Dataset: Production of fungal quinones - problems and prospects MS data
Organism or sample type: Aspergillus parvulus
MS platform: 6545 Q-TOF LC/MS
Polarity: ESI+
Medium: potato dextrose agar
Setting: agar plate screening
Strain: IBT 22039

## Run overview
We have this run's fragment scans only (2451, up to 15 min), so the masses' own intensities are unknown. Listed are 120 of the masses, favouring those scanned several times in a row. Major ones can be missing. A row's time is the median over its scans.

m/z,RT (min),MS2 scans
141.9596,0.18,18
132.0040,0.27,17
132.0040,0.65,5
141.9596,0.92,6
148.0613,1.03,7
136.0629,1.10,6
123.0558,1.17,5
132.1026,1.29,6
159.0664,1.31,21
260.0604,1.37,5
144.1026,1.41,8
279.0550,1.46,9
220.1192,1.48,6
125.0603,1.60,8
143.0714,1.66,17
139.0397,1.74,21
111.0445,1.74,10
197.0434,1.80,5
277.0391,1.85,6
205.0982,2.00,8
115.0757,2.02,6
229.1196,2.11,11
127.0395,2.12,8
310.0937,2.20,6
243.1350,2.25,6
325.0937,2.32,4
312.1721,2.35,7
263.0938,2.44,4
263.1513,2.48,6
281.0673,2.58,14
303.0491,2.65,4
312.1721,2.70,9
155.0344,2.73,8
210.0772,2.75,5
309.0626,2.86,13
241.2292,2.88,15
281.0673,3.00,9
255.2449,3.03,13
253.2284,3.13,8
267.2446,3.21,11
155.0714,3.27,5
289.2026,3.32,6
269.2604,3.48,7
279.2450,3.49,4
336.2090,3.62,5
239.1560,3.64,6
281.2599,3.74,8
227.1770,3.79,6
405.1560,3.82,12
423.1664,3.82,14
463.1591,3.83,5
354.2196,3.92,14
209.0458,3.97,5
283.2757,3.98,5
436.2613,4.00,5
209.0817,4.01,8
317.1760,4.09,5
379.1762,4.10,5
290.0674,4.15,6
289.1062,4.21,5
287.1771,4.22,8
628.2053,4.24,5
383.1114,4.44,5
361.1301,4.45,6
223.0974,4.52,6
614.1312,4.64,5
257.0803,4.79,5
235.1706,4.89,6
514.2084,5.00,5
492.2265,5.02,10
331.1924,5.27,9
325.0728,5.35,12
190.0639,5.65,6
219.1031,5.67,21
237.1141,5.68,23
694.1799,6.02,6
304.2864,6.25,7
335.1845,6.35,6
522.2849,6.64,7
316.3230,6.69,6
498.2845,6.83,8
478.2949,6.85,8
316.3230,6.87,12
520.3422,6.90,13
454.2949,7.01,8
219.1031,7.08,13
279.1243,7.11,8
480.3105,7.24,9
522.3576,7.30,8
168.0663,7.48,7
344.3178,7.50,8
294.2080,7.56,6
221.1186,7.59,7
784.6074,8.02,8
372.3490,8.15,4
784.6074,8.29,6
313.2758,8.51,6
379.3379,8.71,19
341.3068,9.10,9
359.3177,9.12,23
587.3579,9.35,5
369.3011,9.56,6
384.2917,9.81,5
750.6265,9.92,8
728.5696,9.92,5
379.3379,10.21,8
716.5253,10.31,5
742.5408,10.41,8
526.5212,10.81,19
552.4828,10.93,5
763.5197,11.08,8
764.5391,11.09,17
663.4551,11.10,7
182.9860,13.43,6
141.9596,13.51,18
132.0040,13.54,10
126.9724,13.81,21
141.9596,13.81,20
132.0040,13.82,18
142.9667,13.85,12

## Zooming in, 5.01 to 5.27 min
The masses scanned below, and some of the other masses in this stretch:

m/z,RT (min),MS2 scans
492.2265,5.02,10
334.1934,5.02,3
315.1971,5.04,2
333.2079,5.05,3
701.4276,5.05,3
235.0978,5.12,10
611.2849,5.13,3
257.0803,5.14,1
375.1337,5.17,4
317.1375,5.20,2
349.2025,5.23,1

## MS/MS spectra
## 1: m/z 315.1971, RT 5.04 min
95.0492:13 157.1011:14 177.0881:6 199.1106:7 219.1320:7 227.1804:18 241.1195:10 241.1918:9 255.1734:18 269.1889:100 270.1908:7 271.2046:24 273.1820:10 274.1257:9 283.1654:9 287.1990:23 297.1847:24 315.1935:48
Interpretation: Composition C20H27O3+; not identified further.
Peak assignments:
- 95.0492: C6H7O+
- 199.1106: C14H15O+
- 241.1195: C16H17O2+
- 241.1918: C18H25+
- 255.1734: C18H23O+
- 269.1889: C19H25O+
- 271.2046: C19H27O+
- 273.1820: C18H25O2+
- 283.1654: C19H23O2+
- 287.1990: C19H27O2+
- 315.1935: C20H27O3+ precursor

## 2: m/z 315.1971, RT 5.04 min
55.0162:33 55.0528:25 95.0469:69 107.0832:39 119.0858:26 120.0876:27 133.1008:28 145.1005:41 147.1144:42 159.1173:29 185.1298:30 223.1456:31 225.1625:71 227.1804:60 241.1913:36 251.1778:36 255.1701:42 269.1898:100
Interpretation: Composition C20H27O3+; not identified further.

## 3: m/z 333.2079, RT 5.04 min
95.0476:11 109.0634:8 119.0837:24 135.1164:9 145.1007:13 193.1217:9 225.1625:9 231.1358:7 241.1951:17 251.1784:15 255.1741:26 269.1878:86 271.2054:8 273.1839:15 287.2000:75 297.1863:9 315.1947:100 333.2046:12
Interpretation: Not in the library, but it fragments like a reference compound (C=CC1(C)CC(O)C2(CCC3C(C)(C(=O)O)CCCC3(C)C2=O)C1) offset by -2.0157 = -H2. Likely C20H28O4, observed as [M+H]+. The link is tentative.
Peak assignments:
- 119.0837: C9H11+
- 135.1164: C10H15+
- 145.1007: C11H13+
- 193.1217: C12H17O2+
- 225.1625: C17H21+
- 251.1784: C19H23+
- 269.1878: C19H25O+
- 287.2000: C19H27O2+
- 315.1947: C20H27O3+
- 333.2046: C20H29O4+ precursor

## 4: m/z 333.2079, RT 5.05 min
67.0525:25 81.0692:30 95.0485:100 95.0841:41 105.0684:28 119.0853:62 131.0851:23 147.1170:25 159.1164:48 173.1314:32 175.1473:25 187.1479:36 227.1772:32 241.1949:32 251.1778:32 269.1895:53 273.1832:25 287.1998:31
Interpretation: Composition C20H29O4+; not identified further.
Peak assignments:
- 81.0692: C6H9+
- 95.0485: C6H7O+
- 95.0841: C7H11+
- 105.0684: C8H9+
- 119.0853: C9H11+
- 131.0851: C10H11+
- 159.1164: C12H15+
- 173.1314: C13H17+
- 175.1473: C13H19+
- 187.1479: C14H19+
- 227.1772: C17H23+
- 251.1778: C19H23+
- 269.1895: C19H25O+
- 273.1832: C18H25O2+
- 287.1998: C19H27O2+

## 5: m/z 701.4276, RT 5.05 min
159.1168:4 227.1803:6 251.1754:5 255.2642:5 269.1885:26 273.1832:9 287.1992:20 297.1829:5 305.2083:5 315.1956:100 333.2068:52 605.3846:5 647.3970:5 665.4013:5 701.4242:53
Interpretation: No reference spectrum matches. Candidate ion formulas, none certain: C42H55F2N4O3+ 0.28.

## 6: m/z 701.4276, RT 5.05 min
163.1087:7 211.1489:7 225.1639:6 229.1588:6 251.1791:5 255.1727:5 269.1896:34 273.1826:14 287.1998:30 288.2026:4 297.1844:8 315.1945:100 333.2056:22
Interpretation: Ion formula probably C40H61O10+.
Peak assignments:
- 251.1791: C19H23+
- 255.1727: C18H23O+
- 269.1896: C19H25O+
- 273.1826: C18H25O2+
- 287.1998: C19H27O2+
- 297.1844: C20H25O2+
- 315.1945: C20H27O3+
- 333.2056: C20H29O4+

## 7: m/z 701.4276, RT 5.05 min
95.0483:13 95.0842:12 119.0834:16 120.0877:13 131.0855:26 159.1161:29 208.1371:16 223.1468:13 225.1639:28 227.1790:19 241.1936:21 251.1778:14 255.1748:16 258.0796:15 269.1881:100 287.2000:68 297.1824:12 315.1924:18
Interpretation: Ion formula probably C40H61O10+.
Peak assignments:
- 95.0483: C6H7O+
- 95.0842: C7H11+
- 131.0855: C10H11+
- 159.1161: C12H15+
- 223.1468: C17H19+
- 227.1790: C17H23+
- 241.1936: C18H25+
- 251.1778: C19H23+
- 269.1881: C19H25O+
- 287.2000: C19H27O2+
- 297.1824: C20H25O2+
- 315.1924: C20H27O3+

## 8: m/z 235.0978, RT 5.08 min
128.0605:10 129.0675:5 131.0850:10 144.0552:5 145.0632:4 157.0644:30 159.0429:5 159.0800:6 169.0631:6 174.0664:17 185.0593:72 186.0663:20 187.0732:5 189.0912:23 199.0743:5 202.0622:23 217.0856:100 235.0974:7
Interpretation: Likely formula C13H14O4 ([M+H]+, ion C13H15O4+).
Peak assignments:
- 131.0850: C10H11+
- 145.0632: C10H9O+
- 157.0644: C11H9O+
- 159.0429: C10H7O2+
- 159.0800: C11H11O+
- 169.0631: C12H9O+
- 174.0664: C11H10O2+•
- 185.0593: C12H9O2+
- 186.0663: C12H10O2+•
- 187.0732: C12H11O2+
- 199.0743: C13H11O2+
- 202.0622: C12H10O3+•
- 217.0856: C13H13O3+
- 235.0974: C13H15O4+ precursor

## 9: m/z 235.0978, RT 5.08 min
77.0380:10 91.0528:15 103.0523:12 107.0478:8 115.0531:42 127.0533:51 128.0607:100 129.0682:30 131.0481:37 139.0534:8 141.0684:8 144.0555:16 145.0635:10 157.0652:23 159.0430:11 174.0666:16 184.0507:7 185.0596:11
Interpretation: Likely formula C13H14O4 ([M+H]+, ion C13H15O4+).
Peak assignments:
- 77.0380: C6H5+
- 91.0528: C7H7+
- 107.0478: C7H7O+
- 115.0531: C9H7+
- 127.0533: C10H7+
- 128.0607: C10H8+•
- 129.0682: C10H9+
- 131.0481: C9H7O+
- 139.0534: C11H7+
- 141.0684: C11H9+
- 144.0555: C10H8O+•
- 145.0635: C10H9O+
- 159.0430: C10H7O2+
- 174.0666: C11H10O2+•

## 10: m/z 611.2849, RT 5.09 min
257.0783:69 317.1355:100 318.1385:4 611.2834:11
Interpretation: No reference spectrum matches. Candidate ion formulas, none certain: C27H48O13P+ 0.09.

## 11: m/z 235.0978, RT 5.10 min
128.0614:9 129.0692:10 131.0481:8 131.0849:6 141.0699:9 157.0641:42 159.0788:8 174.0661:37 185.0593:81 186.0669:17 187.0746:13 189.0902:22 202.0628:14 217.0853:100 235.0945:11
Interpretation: Likely formula C13H14O4 ([M+H]+, ion C13H15O4+).
Peak assignments:
- 129.0692: C10H9+
- 131.0481: C9H7O+
- 131.0849: C10H11+
- 157.0641: C11H9O+
- 159.0788: C11H11O+
- 174.0661: C11H10O2+•
- 185.0593: C12H9O2+
- 186.0669: C12H10O2+•
- 187.0746: C12H11O2+
- 189.0902: C12H13O2+
- 217.0853: C13H13O3+
- 235.0945: C13H15O4+ precursor

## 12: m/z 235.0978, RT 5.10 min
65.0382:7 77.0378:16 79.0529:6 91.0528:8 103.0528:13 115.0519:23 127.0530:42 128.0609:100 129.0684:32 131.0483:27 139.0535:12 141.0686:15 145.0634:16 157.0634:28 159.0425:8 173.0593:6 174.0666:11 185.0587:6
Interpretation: Composition C13H15O4+; not identified further.
Peak assignments:
- 65.0382: C5H5+
- 77.0378: C6H5+
- 79.0529: C6H7+
- 91.0528: C7H7+
- 103.0528: C8H7+
- 127.0530: C10H7+
- 128.0609: C10H8+•
- 129.0684: C10H9+
- 131.0483: C9H7O+
- 139.0535: C11H7+
- 141.0686: C11H9+
- 145.0634: C10H9O+
- 157.0634: C11H9O+
- 159.0425: C10H7O2+
- 173.0593: C11H9O2+
- 174.0666: C11H10O2+•
- 185.0587: C12H9O2+

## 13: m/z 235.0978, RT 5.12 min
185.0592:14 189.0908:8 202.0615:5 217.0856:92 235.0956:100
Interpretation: Likely formula C13H14O4 ([M+H]+, ion C13H15O4+).
Peak assignments:
- 185.0592: C12H9O2+
- 189.0908: C12H13O2+
- 217.0856: C13H13O3+
- 235.0956: C13H15O4+ precursor

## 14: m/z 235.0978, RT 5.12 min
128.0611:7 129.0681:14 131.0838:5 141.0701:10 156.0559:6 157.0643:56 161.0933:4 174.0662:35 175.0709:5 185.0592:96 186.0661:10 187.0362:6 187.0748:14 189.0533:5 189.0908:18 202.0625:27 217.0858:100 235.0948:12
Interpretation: Likely formula C13H14O4 ([M+H]+, ion C13H15O4+).
Peak assignments:
- 129.0681: C10H9+
- 131.0838: C10H11+
- 157.0643: C11H9O+
- 174.0662: C11H10O2+•
- 185.0592: C12H9O2+
- 187.0748: C12H11O2+
- 189.0533: C11H9O3+
- 189.0908: C12H13O2+
- 235.0948: C13H15O4+ precursor

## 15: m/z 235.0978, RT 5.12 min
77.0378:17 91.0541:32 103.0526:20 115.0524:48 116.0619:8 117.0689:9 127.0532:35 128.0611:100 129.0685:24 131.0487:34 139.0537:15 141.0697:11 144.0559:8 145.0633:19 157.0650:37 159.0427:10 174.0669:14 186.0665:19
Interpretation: Likely formula C13H14O4 ([M+H]+, ion C13H15O4+).
Peak assignments:
- 77.0378: C6H5+
- 91.0541: C7H7+
- 103.0526: C8H7+
- 115.0524: C9H7+
- 117.0689: C9H9+
- 127.0532: C10H7+
- 128.0611: C10H8+•
- 129.0685: C10H9+
- 131.0487: C9H7O+
- 139.0537: C11H7+
- 141.0697: C11H9+
- 145.0633: C10H9O+
- 159.0427: C10H7O2+
- 174.0669: C11H10O2+•
- 186.0665: C12H10O2+•

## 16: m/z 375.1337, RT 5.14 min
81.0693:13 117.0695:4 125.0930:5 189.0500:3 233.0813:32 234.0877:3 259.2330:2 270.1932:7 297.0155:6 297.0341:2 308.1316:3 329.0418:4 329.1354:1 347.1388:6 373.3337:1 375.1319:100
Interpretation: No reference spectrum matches. No confident formula. Fragments with one fitting formula: 117.0695 C9H9+, 81.0693 C6H9+.

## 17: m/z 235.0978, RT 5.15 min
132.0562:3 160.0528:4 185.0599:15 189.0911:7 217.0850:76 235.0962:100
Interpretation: Likely formula C13H14O4 ([M+H]+, ion C13H15O4+). A better scan would help confirm this.
Peak assignments:
- 217.0850: C13H13O3+
- 235.0962: C13H15O4+ precursor

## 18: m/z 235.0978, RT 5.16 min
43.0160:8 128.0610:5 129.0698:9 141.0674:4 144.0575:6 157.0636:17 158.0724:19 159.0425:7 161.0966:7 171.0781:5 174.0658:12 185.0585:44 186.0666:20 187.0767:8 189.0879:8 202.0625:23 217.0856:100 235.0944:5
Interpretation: Likely formula C13H14O4 ([M+H]+, ion C13H15O4+).
Peak assignments:
- 129.0698: C10H9+
- 157.0636: C11H9O+
- 158.0724: C11H10O+•
- 159.0425: C10H7O2+
- 174.0658: C11H10O2+•
- 185.0585: C12H9O2+
- 186.0666: C12H10O2+•
- 217.0856: C13H13O3+
- 235.0944: C13H15O4+ precursor

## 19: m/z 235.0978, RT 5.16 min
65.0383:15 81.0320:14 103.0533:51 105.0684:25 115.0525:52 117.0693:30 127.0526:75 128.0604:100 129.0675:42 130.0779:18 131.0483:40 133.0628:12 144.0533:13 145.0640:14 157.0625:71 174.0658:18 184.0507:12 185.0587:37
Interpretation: Likely formula C13H14O4 ([M+H]+, ion C13H15O4+).
Peak assignments:
- 65.0383: C5H5+
- 81.0320: C5H5O+
- 103.0533: C8H7+
- 105.0684: C8H9+
- 115.0525: C9H7+
- 117.0693: C9H9+
- 127.0526: C10H7+
- 128.0604: C10H8+•
- 131.0483: C9H7O+
- 133.0628: C9H9O+
- 145.0640: C10H9O+
- 174.0658: C11H10O2+•
- 184.0507: C12H8O2+•
- 185.0587: C12H9O2+

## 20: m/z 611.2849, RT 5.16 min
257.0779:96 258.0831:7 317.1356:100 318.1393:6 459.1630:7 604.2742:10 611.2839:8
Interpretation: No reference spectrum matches. Candidate ion formulas, none certain: C32H44NaO10+ 0.22.

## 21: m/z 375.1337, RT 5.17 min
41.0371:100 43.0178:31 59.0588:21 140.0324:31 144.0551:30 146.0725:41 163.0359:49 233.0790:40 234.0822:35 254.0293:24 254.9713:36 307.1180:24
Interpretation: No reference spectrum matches. No confident formula. Fragments with one fitting formula: 140.0324 C6H6NO3+, 43.0178 C2H3O+.

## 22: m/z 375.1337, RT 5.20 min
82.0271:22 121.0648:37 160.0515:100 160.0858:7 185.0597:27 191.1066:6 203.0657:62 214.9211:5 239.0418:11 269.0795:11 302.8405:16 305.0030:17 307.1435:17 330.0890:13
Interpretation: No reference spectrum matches. Candidate ion formulas, none certain: C15H24N2O7P+ 0.15. Fragments with one fitting formula: 121.0648 C8H9O+.

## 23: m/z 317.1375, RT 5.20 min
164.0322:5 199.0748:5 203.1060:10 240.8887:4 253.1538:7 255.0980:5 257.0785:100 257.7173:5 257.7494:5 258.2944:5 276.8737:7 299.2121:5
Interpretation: Ion formula probably C16H22NaO5+. A better scan would help confirm this.

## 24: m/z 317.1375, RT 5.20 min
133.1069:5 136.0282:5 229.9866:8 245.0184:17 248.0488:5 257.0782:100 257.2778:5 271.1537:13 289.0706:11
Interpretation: Ion formula probably C16H22NaO5+. A better scan would help confirm this.

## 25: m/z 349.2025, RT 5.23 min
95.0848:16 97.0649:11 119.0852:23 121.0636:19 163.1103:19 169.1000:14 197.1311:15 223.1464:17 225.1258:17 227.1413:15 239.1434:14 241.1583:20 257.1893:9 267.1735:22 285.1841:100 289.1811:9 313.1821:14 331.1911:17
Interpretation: Likely formula C20H28O5 ([M+H]+, ion C20H29O5+).
Peak assignments:
- 95.0848: C7H11+
- 97.0649: C6H9O+
- 119.0852: C9H11+
- 121.0636: C8H9O+
- 163.1103: C11H15O+
- 169.1000: C13H13+
- 197.1311: C15H17+
- 223.1464: C17H19+
- 227.1413: C16H19O+
- 241.1583: C17H21O+
- 257.1893: C18H25O+
- 267.1735: C19H23O+
- 285.1841: C19H25O2+

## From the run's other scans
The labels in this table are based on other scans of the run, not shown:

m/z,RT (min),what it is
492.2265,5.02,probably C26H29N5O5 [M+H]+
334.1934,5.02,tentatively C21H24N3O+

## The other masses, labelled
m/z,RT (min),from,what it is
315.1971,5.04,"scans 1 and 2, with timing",probably [M+H-H2O]+ of the molecule that gives 333.2079 (C20H28O4)
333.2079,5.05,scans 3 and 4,probably C20H28O4 [M+H]+
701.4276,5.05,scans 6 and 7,tentatively C40H61O10+
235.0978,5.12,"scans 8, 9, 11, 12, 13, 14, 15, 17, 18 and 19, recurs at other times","probably C13H14O4 [M+H]+ (perhaps background, or a peak's tail)"
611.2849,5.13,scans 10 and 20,unlabelled
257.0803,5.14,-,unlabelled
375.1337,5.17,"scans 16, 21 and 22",unlabelled
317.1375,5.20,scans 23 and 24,tentatively C16H22NaO5+
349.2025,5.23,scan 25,probably C20H28O5 [M+H]+

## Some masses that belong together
- At 5.05 min, 2 masses probably come from one molecule, C20H28O4: 333.2079 [M+H]+ and 315.1971 [M+H-H2O]+.